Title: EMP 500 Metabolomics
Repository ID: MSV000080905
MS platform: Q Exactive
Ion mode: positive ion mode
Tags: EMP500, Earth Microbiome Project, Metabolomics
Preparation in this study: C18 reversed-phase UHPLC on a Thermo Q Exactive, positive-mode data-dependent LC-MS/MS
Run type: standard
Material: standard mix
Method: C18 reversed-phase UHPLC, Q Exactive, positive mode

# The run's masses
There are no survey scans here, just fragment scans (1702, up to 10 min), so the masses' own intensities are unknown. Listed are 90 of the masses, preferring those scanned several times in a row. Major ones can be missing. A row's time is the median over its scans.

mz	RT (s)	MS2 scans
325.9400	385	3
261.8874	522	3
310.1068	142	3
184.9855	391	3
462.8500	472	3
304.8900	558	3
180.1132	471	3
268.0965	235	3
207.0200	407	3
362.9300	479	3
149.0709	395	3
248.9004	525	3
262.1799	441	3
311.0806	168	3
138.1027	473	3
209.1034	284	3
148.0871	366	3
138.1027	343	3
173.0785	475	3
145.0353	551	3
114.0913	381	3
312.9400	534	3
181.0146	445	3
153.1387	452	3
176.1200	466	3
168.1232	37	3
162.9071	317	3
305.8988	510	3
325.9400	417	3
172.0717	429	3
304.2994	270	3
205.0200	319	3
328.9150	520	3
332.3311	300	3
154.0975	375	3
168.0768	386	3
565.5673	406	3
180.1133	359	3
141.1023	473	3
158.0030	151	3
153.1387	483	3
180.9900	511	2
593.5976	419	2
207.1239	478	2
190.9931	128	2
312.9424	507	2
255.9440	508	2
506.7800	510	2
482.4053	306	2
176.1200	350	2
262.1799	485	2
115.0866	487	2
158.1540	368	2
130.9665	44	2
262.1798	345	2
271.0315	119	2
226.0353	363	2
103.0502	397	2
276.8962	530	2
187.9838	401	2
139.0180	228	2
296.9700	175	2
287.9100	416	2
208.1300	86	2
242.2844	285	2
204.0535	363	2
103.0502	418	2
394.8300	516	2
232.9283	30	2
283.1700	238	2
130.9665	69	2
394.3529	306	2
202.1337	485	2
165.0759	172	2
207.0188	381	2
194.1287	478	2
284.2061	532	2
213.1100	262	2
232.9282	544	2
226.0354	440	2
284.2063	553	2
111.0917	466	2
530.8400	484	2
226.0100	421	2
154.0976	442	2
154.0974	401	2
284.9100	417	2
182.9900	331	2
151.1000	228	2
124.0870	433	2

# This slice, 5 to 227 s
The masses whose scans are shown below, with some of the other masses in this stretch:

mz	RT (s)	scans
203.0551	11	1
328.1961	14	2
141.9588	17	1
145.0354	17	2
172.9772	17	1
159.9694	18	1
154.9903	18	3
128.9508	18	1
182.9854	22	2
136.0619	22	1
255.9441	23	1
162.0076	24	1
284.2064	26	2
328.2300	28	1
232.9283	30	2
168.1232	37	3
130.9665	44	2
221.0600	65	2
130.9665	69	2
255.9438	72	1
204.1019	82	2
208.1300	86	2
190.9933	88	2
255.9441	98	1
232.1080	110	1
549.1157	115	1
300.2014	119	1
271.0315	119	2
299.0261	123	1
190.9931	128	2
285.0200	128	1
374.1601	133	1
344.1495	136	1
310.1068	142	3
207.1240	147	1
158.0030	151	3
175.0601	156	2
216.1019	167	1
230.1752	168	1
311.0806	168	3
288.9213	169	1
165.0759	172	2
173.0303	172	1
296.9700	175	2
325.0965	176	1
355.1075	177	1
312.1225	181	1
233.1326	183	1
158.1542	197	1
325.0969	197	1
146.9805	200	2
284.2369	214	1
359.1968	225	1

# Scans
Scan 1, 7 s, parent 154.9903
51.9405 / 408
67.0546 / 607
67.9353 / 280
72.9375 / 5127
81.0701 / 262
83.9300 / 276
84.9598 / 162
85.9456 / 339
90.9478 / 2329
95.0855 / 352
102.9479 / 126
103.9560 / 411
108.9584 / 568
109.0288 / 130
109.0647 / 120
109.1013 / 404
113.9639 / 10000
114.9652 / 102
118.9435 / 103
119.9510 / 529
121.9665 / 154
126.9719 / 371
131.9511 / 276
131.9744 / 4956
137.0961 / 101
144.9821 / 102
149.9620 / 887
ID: Likely inorganic or metal-containing ion.

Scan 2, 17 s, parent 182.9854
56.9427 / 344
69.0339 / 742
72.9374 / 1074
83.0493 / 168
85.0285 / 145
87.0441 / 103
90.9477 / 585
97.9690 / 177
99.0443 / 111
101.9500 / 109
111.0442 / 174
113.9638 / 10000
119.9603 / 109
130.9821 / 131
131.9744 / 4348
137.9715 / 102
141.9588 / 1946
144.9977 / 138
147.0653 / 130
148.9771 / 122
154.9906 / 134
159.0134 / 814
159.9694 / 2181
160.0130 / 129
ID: Likely inorganic or metal-containing ion.

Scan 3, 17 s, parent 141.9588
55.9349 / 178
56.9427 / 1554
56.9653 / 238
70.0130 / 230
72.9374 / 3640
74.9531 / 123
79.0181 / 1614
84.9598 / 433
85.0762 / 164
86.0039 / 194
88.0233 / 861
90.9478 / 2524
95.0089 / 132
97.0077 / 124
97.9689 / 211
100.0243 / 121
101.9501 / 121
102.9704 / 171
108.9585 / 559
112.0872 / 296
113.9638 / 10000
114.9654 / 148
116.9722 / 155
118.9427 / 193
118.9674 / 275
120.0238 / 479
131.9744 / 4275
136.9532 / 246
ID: Likely inorganic or metal-containing ion.

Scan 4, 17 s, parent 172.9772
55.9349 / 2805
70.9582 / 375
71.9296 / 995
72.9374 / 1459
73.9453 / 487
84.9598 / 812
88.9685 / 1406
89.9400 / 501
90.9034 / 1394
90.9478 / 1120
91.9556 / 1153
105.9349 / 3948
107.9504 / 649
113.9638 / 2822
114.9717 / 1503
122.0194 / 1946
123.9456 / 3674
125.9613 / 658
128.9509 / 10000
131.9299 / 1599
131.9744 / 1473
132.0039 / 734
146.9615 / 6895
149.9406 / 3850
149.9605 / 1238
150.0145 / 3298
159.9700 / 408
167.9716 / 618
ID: Likely inorganic or metal-containing ion.

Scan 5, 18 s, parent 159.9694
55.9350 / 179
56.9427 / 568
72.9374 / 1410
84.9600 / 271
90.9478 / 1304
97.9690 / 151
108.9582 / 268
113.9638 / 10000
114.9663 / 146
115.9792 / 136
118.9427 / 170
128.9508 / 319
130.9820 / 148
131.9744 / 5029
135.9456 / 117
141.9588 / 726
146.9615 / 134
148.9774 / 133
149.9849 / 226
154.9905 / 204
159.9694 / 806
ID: Likely inorganic or metal-containing ion.

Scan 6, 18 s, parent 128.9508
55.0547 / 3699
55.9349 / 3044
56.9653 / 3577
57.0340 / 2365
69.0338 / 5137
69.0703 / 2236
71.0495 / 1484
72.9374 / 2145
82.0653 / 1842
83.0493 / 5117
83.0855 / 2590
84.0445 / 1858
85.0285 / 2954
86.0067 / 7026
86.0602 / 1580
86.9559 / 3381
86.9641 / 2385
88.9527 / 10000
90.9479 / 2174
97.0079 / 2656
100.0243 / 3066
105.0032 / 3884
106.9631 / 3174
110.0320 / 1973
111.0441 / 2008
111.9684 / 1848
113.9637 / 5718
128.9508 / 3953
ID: Likely iron adduct ion: FeC2H3NO2+. A better scan would help confirm this.

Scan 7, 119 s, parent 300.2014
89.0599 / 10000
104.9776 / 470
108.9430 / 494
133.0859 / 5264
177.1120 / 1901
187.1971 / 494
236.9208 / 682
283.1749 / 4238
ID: C12H26O7, seen as [M+NH4]+; assigned to Hexaethylene glycol, OCCOCCOCCOCCOCCOCCO. Likely class: Organooxygen compounds.
Peak assignments:
89.0599 C4H9O2+ (*CCOCCO)
133.0859 C6H13O3+ (*CCOCCOCCO)
283.1749 C12H27O7+ loss of NH3
Chance of each structure for C12H26O7 [M+NH4]+:
93% Hexaethylene glycol, OCCOCCOCCOCCOCCOCCO
7% something else

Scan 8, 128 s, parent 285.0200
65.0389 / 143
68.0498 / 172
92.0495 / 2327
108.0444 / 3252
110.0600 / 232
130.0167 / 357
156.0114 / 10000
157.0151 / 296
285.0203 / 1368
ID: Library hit: Sulfachloropyridazine; C10H9ClN4O2S; [M+H]+; Nc1ccc(S(=O)(=O)Nc2ccc(Cl)nn2)cc1. (Benzenoids / Benzene and substituted derivatives).
Peak assignments:
65.0389 C5H5+
68.0498 C4H6N+
92.0495 C6H6N+ (*c1ccc(N)cc1)
108.0444 C6H6NO+
110.0600 C6H8NO+
130.0167 C4H5ClN3+ (*Nc1ccc(Cl)nn1)
156.0114 C6H6NO2S+ (*S(=O)(=O)c1ccc(N)cc1)
285.0203 C10H10ClN4O2S+ precursor

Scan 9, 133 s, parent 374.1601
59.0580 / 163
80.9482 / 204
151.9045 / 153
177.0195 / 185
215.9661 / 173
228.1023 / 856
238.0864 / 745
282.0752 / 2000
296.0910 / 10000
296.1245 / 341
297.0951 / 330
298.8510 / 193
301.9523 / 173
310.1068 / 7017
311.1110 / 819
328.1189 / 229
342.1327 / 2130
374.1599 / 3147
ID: Likely formula C20H23NO6 ([M+H]+, ion C20H24NO6+).
Peak assignments:
228.1023 C14H14NO2+
238.0864 C15H12NO2+
296.0910 C17H14NO4+
310.1068 C18H16NO4+
342.1327 C19H20NO5+ loss of CH4O
374.1599 C20H24NO6+ precursor

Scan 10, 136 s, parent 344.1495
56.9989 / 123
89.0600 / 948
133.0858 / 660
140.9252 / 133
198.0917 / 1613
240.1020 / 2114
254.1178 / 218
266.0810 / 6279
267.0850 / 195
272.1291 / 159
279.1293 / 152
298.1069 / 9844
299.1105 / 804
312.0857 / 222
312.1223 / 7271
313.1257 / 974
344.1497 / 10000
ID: Likely formula C19H21NO5 ([M+H]+, ion C19H22NO5+).
Peak assignments:
198.0917 C13H12NO+
240.1020 C15H14NO2+
266.0810 C16H12NO3+
298.1069 C17H16NO4+ loss of C2H6O
312.1223 C18H18NO4+ loss of CH4O
344.1497 C19H22NO5+ precursor

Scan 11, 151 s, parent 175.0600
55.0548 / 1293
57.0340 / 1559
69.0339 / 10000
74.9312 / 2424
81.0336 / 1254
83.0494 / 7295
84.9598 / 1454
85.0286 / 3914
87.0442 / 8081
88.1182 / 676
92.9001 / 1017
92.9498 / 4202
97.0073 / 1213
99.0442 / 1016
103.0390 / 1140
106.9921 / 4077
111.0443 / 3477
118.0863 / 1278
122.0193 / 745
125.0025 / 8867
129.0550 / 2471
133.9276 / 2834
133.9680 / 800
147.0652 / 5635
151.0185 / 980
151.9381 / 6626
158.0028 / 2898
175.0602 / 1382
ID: The ion is C7H11O5+.
Peak assignments:
55.0548 C4H7+
57.0340 C3H5O+
69.0339 C4H5O+
81.0336 C5H5O+ loss of C2H6O4
83.0494 C5H7O+ loss of C2H4O4
85.0286 C4H5O2+ loss of C3H6O3
87.0442 C4H7O2+ loss of C3H4O3
99.0442 C5H7O2+ loss of C2H4O3
103.0390 C4H7O3+ loss of C3H4O2
111.0443 C6H7O2+ loss of CH2O2 + H2O
129.0550 C6H9O3+ loss of CH2O2
147.0652 C6H11O4+ loss of CO
175.0602 C7H11O5+ precursor
Chance of each structure:
29% O=COC1COC2C(O)COC12 as [M+H]+
6% O=COC(CO)C1OCC(O)C1O as [M+H-H2O]+
3% [2-(3,4-dihydroxyoxolan-2-yl)-2-hydroxyethyl] formate, O=COCC(O)C1OCC(O)C1O as [M+H-H2O]+
62% something else

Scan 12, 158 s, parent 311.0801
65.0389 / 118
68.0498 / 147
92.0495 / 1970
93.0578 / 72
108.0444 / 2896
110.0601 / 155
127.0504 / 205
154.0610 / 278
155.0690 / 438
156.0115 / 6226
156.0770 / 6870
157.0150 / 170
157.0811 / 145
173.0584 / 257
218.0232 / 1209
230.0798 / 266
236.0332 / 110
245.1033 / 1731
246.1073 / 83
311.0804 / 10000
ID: C12H14N4O4S, seen as [M+H]+. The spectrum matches Sulfadimethoxine, COc1cc(NS(=O)(=O)c2ccc(N)cc2)nc(OC)n1 (MSI level 2). The spectrum does not separate it from Sulfadoxine (COc1ncnc(NS(=O)(=O)c2ccc(N)cc2)c1OC).
Peak assignments:
65.0389 C5H5+
92.0495 C6H6N+
108.0444 C6H6NO+
110.0601 C6H8NO+
127.0504 C5H7N2O2+
154.0610 C6H8N3O2+
156.0115 C6H6NO2S+
156.0770 C6H10N3O2+
218.0232 C6H8N3O4S+ loss of C6H7N
245.1033 C12H13N4O2+ loss of H2O2S
311.0804 C12H15N4O4S+ precursor

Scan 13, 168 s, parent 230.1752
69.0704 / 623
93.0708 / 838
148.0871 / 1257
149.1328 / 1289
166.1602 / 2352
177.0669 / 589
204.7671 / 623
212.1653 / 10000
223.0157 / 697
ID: Likely formula C12H23NO3 ([M+H]+, ion C12H24NO3+).
Peak assignments:
69.0704 C5H9+
93.0708 C7H9+
149.1328 C11H17+
166.1602 C11H20N+ loss of CH2O2 + H2O
212.1653 C12H22NO2+ loss of H2O

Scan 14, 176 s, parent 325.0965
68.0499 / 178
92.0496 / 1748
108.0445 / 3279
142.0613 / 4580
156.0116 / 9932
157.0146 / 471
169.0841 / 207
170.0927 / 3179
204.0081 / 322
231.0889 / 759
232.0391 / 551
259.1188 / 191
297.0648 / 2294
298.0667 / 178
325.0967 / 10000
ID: Likely formula C13H16N4O4S ([M+H]+, ion C13H17N4O4S+). Likely class: Benzene and substituted derivatives.
Peak assignments:
92.0496 C6H6N+
108.0445 C6H6NO+
142.0613 C5H8N3O2+
156.0116 C6H6NO2S+
170.0927 C7H12N3O2+
231.0889 C11H11N4O2+ loss of C2H6O2S
232.0391 C7H10N3O4S+ loss of C6H7N
297.0648 C11H13N4O4S+ loss of C2H4
325.0967 C13H17N4O4S+ precursor
Chance of each structure for C13H16N4O4S [M+H]+:
9% CCOc1nc(NS(=O)(=O)c2ccc(N)cc2)cc(OC)n1 (in silico)
5% CCOc1cc(NS(=O)(=O)c2ccc(N)cc2)nc(OC)n1 (in silico)
3% CCOc1cc(OC)nc(NS(=O)(=O)c2ccc(N)cc2)n1 (in silico)
83% something else

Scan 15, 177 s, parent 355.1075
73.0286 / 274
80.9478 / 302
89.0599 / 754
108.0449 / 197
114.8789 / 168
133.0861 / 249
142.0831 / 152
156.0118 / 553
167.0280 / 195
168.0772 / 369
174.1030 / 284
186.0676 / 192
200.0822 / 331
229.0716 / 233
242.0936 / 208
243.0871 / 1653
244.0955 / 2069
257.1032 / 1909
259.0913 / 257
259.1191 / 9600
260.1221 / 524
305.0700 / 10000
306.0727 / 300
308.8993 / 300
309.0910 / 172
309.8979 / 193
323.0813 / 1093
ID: Likely formula C14H18N4O5S ([M+H]+, ion C14H19N4O5S+).
Peak assignments:
89.0599 C4H9O2+
156.0118 C6H6NO2S+
243.0871 C12H11N4O2+
244.0955 C12H12N4O2+•
257.1032 C13H13N4O2+
259.1191 C13H15N4O2+ loss of CH4O3S
305.0700 C13H13N4O3S+
323.0813 C13H15N4O4S+ loss of CH4O

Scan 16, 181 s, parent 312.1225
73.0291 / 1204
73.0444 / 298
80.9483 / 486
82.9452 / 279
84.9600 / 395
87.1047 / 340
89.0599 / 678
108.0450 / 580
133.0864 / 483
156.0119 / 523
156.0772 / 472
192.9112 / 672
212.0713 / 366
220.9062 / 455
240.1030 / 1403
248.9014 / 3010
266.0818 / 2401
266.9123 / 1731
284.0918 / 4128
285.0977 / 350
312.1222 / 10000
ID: Likely formula C18H17NO4 ([M+H]+, ion C18H18NO4+). A better scan would help confirm this.
Peak assignments:
73.0291 C3H5O2+
108.0450 C6H6NO+
212.0713 C13H10NO2+
240.1030 C15H14NO2+ loss of C3H4O2
266.0818 C16H12NO3+ loss of C2H6O
284.0918 C16H14NO4+ loss of C2H4
312.1222 C18H18NO4+ precursor

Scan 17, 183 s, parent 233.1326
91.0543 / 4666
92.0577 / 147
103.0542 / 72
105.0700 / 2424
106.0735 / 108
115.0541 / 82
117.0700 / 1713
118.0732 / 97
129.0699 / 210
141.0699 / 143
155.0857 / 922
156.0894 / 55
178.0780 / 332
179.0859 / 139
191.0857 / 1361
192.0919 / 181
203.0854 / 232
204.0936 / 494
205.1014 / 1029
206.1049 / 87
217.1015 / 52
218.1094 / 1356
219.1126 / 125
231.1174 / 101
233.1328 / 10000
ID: The ion is C18H17+.
Peak assignments:
91.0543 C7H7+
105.0700 C8H9+
117.0700 C9H9+
129.0699 C10H9+
155.0857 C12H11+ loss of C6H6
191.0857 C15H11+ loss of C3H6
203.0854 C16H11+ loss of C2H6
204.0936 C16H12+•
205.1014 C16H13+ loss of C2H4
218.1094 C17H14+•
233.1328 C18H17+ precursor

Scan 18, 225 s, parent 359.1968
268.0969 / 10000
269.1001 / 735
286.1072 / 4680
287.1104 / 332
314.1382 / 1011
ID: Ion formula probably C20H27N2O4+. Some main peaks are unassigned, so the spectrum may be mixed.

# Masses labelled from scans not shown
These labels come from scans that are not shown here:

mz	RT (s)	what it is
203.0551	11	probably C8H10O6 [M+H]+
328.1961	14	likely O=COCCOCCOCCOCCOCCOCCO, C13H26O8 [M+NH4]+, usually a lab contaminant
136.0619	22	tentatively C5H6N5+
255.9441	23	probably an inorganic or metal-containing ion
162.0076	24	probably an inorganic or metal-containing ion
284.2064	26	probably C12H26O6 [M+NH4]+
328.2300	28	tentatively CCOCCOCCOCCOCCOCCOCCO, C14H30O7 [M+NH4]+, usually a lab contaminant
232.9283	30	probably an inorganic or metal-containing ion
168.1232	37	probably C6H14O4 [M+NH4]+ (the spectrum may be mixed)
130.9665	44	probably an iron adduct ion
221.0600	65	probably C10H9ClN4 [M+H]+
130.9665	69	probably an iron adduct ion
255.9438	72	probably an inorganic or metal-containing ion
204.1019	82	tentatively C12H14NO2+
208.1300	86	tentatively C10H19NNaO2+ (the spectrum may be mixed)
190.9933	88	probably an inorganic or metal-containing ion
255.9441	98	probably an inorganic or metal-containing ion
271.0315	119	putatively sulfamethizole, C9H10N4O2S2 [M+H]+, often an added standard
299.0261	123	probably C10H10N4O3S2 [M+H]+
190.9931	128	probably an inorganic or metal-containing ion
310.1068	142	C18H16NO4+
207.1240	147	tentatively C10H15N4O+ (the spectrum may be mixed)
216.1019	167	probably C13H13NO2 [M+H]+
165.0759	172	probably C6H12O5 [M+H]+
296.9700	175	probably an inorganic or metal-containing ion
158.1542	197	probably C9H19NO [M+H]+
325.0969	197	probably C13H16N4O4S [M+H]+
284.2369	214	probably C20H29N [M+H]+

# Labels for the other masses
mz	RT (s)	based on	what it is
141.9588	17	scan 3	probably an inorganic or metal-containing ion
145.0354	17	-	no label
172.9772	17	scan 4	probably an inorganic or metal-containing ion
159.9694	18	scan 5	probably an inorganic or metal-containing ion
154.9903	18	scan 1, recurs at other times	probably an inorganic or metal-containing ion (perhaps background, or a peak's tail)
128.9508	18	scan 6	probably an iron adduct ion
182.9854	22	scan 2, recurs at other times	probably an inorganic or metal-containing ion (perhaps background, or a peak's tail)
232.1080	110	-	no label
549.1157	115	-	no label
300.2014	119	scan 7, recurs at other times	Hexaethylene glycol, C12H26O7 [M+NH4]+, usually a lab contaminant (perhaps background, or a peak's tail)
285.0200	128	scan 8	putatively Sulfachloropyridazine, C10H9ClN4O2S [M+H]+, often an added standard
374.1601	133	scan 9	probably C20H23NO6 [M+H]+
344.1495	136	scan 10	probably C19H21NO5 [M+H]+
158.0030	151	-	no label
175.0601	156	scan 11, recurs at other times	C7H11O5+ (perhaps background, or a peak's tail)
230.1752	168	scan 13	probably C12H23NO3 [M+H]+
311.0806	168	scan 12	putatively Sulfadimethoxine or an isomer, C12H14N4O4S [M+H]+, often an added standard
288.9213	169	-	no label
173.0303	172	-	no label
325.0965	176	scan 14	probably C13H16N4O4S [M+H]+
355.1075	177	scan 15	probably C14H18N4O5S [M+H]+
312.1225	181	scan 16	probably C18H17NO4 [M+H]+
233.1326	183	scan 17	C18H17+
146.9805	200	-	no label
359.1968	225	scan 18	tentatively C20H27N2O4+ (the spectrum may be mixed)